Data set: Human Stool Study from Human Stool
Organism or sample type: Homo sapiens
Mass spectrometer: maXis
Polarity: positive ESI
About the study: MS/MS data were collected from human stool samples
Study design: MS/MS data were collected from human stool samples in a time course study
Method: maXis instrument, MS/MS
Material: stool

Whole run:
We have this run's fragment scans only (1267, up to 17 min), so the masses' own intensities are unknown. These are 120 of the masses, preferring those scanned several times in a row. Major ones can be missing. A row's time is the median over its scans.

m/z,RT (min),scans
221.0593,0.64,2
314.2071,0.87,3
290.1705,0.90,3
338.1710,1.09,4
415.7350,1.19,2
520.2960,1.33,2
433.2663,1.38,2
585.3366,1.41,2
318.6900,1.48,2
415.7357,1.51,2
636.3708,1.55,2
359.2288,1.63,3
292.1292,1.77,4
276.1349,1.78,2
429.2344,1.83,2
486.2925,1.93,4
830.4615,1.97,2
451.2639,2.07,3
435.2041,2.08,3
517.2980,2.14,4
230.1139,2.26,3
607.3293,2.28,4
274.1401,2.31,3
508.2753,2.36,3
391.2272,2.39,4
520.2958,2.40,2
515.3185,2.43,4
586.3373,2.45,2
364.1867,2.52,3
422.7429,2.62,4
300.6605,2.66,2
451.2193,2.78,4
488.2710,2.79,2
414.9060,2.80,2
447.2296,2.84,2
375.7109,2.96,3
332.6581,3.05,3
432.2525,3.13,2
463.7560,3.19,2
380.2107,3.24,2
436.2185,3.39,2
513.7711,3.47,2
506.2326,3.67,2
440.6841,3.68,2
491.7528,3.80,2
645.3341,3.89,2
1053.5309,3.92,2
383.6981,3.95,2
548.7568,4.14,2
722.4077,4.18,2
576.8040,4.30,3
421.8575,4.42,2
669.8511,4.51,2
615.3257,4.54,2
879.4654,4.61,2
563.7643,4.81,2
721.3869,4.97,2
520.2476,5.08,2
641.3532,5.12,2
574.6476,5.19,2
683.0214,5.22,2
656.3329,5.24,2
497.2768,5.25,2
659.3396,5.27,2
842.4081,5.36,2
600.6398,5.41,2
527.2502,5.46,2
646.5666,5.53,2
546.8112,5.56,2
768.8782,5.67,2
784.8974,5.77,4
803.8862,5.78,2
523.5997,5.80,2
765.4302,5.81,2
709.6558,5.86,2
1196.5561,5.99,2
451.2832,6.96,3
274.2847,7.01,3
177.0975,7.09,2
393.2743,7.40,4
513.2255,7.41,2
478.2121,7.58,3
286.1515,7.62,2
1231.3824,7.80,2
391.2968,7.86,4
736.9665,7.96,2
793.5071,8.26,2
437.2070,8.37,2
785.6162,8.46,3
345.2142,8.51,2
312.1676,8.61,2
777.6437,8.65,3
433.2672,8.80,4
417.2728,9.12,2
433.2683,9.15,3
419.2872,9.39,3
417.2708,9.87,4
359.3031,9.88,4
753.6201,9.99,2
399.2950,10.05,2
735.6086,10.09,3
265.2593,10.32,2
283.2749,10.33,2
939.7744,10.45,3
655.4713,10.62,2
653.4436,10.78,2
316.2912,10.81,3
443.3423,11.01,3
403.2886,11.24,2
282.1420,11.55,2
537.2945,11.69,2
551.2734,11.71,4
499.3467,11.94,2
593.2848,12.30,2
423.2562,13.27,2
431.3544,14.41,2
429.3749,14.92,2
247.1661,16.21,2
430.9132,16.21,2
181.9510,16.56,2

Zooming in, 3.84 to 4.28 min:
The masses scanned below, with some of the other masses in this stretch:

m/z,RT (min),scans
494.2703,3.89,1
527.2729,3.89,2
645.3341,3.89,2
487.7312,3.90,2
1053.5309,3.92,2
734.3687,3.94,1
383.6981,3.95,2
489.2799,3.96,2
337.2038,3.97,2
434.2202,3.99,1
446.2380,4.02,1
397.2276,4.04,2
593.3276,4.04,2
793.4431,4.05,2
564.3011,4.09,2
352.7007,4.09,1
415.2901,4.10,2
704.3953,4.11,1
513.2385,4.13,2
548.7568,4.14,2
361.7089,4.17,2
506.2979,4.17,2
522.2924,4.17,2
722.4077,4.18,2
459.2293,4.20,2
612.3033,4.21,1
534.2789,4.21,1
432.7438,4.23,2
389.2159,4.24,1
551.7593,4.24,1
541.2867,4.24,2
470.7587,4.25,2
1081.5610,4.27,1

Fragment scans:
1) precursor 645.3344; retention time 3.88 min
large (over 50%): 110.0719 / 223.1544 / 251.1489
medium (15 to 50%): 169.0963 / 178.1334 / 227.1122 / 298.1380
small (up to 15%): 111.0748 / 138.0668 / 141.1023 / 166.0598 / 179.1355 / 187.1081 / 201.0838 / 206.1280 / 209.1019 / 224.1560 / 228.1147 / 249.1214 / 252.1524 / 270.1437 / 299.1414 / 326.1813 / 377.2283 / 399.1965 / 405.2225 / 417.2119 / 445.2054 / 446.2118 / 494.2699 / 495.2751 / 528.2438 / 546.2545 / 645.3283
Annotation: Best ion formula, uncertain: C30H45N8O8+.
Peak assignments: m/z 110.0719 C5H8N3+ | m/z 138.0668 C6H8N3O+ | m/z 141.1023 C7H13N2O+ | m/z 178.1334 C10H16N3+ | m/z 528.2438 C26H34N5O7+ | m/z 546.2545 C26H36N5O8+ (C4H9N3 lost) | m/z 645.3283 C30H45N8O8+ precursor

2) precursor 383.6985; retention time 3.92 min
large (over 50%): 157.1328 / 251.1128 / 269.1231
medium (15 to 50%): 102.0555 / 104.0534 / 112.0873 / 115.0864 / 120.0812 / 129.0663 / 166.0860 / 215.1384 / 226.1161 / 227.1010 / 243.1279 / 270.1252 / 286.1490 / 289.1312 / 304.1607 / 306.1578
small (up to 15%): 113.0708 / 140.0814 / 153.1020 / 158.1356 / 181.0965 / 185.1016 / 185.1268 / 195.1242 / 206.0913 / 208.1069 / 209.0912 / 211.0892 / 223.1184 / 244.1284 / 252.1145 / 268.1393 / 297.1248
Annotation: Small ions: 115.0864 C5H11N2O+, 102.0555 C4H8NO2+.

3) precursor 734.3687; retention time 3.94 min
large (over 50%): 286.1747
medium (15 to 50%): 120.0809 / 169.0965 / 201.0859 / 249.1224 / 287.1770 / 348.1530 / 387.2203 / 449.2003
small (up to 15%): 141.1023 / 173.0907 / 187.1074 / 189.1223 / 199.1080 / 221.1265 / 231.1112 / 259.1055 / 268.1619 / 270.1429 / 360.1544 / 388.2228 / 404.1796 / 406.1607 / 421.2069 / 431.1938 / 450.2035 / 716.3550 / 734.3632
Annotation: Tentative formulas, best first: C33H56N3O15+ 0.27.

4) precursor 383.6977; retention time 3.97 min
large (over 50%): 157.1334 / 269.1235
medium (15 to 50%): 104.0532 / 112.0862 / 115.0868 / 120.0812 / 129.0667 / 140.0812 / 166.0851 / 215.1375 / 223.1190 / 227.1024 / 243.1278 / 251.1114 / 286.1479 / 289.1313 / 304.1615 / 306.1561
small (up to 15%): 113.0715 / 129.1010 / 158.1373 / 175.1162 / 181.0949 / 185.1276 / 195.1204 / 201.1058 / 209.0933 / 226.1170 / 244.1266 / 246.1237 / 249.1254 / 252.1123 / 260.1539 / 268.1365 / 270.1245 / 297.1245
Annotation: Small ions: 115.0868 C5H11N2O+, 113.0715 C5H9N2O+.

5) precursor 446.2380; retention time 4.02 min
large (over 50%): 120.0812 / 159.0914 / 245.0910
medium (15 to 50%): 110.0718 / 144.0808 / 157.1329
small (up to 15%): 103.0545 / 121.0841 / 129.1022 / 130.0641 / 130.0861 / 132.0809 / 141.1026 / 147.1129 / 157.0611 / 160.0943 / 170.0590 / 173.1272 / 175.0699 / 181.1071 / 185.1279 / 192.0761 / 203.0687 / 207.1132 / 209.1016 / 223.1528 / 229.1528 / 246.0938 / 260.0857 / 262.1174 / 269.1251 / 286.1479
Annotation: Likely formula C22H31N5O5 ([M+H]+, ion C22H32N5O5+). Class: Polypeptides.
Peak assignments: m/z 103.0545 C8H7+ | m/z 110.0718 C5H8N3+ | m/z 130.0641 C9H8N+ | m/z 132.0809 C9H10N+ | m/z 141.1026 C7H13N2O+ | m/z 144.0808 C10H10N+ | m/z 157.0611 C6H9N2O3+ | m/z 157.1329 C8H17N2O+ | m/z 159.0914 C10H11N2+ | m/z 170.0590 C11H8NO+ | m/z 185.1279 C9H17N2O2+ | m/z 209.1016 C9H13N4O2+
Candidates for C22H31N5O5 [M+H]+, with the chance of each: CC(C)CC(NC(=O)C(C)N)C(=O)NC(Cc1c[nH]c2ccccc12)C(=O)NCC(=O)O (in silico) 0.07 | CCC(C)C(NC(=O)C(C)N)C(=O)NC(Cc1c[nH]c2ccccc12)C(=O)NCC(=O)O (in silico) 0.03 | other 0.90

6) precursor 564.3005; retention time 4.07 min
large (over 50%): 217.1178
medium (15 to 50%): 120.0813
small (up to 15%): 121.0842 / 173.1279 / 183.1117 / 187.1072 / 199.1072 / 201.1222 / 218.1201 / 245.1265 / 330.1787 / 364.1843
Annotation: Likely formula C27H41N5O8 ([M+H]+, ion C27H42N5O8+). Class: Polypeptides.
Peak assignments: m/z 173.1279 C8H17N2O2+ | m/z 183.1117 C9H15N2O2+ | m/z 199.1072 C9H15N2O3+ | m/z 201.1222 C9H17N2O3+ | m/z 217.1178 C9H17N2O4+

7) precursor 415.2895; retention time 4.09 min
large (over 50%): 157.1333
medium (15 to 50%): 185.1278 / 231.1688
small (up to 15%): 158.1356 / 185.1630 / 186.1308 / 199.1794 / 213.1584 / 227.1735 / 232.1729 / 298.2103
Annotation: Likely formula C20H38N4O5 ([M+H]+, ion C20H39N4O5+). Class: Polypeptides.
Peak assignments: m/z 157.1333 C8H17N2O+ | m/z 185.1278 C9H17N2O2+ | m/z 185.1630 C10H21N2O+ | m/z 199.1794 C11H23N2O+ | m/z 227.1735 C12H23N2O2+ | m/z 231.1688 C11H23N2O3+

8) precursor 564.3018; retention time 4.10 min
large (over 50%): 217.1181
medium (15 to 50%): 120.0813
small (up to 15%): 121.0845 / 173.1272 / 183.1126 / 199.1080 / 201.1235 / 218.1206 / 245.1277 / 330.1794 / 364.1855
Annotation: Likely formula C27H41N5O8 ([M+H]+, ion C27H42N5O8+). Class: Polypeptides.
Peak assignments: m/z 183.1126 C9H15N2O2+ | m/z 199.1080 C9H15N2O3+ | m/z 201.1235 C9H17N2O3+ | m/z 217.1181 C9H17N2O4+ | m/z 245.1277 C14H17N2O2+

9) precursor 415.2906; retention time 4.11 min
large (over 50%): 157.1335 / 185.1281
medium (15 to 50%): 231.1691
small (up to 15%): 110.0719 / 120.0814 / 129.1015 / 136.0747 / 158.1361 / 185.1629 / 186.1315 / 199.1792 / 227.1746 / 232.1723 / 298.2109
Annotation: Likely formula C20H38N4O5 ([M+H]+, ion C20H39N4O5+). Class: Polypeptides.
Peak assignments: m/z 157.1335 C8H17N2O+ | m/z 185.1281 C9H17N2O2+ | m/z 185.1629 C10H21N2O+ | m/z 199.1792 C11H23N2O+ | m/z 227.1746 C12H23N2O2+ | m/z 231.1691 C11H23N2O3+ | m/z 298.2109 C15H28N3O3+

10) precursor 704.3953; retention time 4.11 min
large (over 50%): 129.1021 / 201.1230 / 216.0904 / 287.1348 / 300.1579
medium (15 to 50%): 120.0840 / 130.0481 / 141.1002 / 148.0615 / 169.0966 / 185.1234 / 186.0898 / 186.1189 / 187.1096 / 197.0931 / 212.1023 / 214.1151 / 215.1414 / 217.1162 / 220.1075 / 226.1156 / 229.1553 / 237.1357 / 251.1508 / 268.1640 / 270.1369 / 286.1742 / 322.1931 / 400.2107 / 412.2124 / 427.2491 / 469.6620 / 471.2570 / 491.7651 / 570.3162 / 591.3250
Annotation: The ion is C34H54N7O9+. Another ion of the same compound would help confirm this.
Peak assignments: m/z 169.0966 C8H13N2O2+ | m/z 187.1096 C8H15N2O3+ | m/z 197.0931 C9H13N2O3+ | m/z 201.1230 C9H17N2O3+ | m/z 212.1023 C9H14N3O3+ | m/z 220.1075 C11H14N3O2+ | m/z 226.1156 C5H16N5O5+ | m/z 229.1553 C11H21N2O3+ | m/z 322.1931 C20H24N3O+

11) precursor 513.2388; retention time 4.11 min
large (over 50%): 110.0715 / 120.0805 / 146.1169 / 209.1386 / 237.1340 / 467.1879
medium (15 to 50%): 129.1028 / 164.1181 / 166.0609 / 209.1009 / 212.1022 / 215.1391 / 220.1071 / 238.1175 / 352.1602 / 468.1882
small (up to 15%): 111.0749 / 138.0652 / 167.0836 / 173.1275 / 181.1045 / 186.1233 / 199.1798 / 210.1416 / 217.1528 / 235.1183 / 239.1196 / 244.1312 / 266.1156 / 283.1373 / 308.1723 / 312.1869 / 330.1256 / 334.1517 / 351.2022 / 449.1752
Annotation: Tentative formulas, best first: C19H37N4O12+ 0.09.

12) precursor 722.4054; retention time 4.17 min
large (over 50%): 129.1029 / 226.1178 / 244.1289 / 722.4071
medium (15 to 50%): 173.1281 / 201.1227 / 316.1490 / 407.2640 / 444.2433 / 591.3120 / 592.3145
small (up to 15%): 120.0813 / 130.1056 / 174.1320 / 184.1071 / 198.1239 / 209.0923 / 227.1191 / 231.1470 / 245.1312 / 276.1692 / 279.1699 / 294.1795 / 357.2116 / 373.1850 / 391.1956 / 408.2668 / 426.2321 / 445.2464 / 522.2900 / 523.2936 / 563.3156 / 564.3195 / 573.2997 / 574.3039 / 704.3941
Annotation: Likely formula C34H55N7O10 ([M+H]+, ion C34H56N7O10+).
Peak assignments: m/z 173.1281 C8H17N2O2+ | m/z 184.1071 C8H14N3O2+ | m/z 201.1227 C9H17N2O3+ | m/z 209.0923 C10H13N2O3+ | m/z 226.1178 C10H16N3O3+ | m/z 279.1699 C15H23N2O3+ | m/z 704.3941 C34H54N7O9+ (H2O lost) | m/z 722.4071 C34H56N7O10+ precursor

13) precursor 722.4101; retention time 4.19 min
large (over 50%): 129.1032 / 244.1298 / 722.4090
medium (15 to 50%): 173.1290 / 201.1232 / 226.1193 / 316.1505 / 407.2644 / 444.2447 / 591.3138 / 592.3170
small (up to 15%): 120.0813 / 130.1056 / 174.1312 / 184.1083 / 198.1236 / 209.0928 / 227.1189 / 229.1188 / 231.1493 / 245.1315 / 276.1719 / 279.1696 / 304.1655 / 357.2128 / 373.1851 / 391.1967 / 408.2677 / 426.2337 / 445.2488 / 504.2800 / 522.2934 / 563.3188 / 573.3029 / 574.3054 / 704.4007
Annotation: Likely formula C34H55N7O10 ([M+H]+, ion C34H56N7O10+).
Peak assignments: m/z 173.1290 C8H17N2O2+ | m/z 201.1232 C9H17N2O3+ | m/z 209.0928 C10H13N2O3+ | m/z 226.1193 C10H16N3O3+ | m/z 227.1189 C14H15N2O+ | m/z 231.1493 C14H19N2O+ | m/z 722.4090 C34H56N7O10+ precursor

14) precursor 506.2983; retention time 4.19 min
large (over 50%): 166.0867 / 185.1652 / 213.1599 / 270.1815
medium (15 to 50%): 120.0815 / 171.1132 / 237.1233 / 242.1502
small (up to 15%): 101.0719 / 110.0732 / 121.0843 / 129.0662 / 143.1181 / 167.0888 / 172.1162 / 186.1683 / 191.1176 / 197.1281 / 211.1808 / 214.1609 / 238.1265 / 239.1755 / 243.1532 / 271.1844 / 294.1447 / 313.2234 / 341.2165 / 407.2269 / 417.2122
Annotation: Likely formula C25H39N5O6 ([M+H]+, ion C25H40N5O6+). Class: Polypeptides.
Peak assignments: m/z 101.0719 C4H9N2O+ | m/z 129.0662 C5H9N2O2+ | m/z 166.0867 C9H12NO2+ | m/z 171.1132 C8H15N2O2+ | m/z 185.1652 C10H21N2O+ | m/z 213.1599 C11H21N2O2+ | m/z 237.1233 C12H17N2O3+ | m/z 239.1755 C13H23N2O2+ | m/z 242.1502 C11H20N3O3+ | m/z 270.1815 C13H24N3O3+ | m/z 294.1447 C14H20N3O4+ | m/z 313.2234 C15H29N4O3+ | m/z 341.2165 C16H29N4O4+ | m/z 407.2269 C20H31N4O5+ (C5H9NO lost) | m/z 417.2122 C21H29N4O5+ (C4H11NO lost)

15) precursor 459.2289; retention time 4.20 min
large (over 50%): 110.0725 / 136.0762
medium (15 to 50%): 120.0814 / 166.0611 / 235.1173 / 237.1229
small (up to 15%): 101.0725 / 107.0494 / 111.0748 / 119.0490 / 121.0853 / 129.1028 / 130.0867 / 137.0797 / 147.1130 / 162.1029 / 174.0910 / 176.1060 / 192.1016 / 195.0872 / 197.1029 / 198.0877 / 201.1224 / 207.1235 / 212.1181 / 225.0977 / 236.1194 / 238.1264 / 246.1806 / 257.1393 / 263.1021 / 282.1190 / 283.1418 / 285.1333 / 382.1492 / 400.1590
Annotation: Mass differences fit C3H9N to 400.1590. Small ions: 101.0725 C4H9N2O+.

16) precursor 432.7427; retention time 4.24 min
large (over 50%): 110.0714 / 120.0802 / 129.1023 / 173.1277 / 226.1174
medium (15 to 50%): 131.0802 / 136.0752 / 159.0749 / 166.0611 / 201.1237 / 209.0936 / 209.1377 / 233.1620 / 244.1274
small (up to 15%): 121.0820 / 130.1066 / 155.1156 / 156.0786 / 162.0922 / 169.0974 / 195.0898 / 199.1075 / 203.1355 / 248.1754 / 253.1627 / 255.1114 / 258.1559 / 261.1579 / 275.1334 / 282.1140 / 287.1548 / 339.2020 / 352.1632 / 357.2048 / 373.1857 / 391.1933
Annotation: Small ions: 131.0802 C5H11N2O2+.

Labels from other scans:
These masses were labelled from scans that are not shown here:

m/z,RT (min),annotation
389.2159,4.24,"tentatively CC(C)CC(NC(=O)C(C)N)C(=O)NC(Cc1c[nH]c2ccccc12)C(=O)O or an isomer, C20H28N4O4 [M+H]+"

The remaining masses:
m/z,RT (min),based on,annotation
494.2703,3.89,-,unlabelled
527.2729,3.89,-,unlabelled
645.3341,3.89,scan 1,tentatively C30H45N8O8+
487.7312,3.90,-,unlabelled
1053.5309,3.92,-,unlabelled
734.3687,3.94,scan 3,unlabelled
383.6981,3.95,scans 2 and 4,unlabelled
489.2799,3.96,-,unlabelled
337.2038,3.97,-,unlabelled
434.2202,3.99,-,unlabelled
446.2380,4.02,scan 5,probably C22H31N5O5 [M+H]+
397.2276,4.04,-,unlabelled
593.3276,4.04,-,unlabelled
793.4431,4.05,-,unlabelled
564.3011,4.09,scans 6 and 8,probably C27H41N5O8 [M+H]+
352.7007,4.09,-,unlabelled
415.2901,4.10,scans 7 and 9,probably C20H38N4O5 [M+H]+
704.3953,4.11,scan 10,probably C34H54N7O9+
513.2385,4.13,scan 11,unlabelled
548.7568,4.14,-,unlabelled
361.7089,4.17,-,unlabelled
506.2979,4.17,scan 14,probably C25H39N5O6 [M+H]+
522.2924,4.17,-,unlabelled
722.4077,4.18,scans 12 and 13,probably C34H55N7O10 [M+H]+
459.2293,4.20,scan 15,unlabelled
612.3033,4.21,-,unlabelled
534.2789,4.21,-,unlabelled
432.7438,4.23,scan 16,unlabelled
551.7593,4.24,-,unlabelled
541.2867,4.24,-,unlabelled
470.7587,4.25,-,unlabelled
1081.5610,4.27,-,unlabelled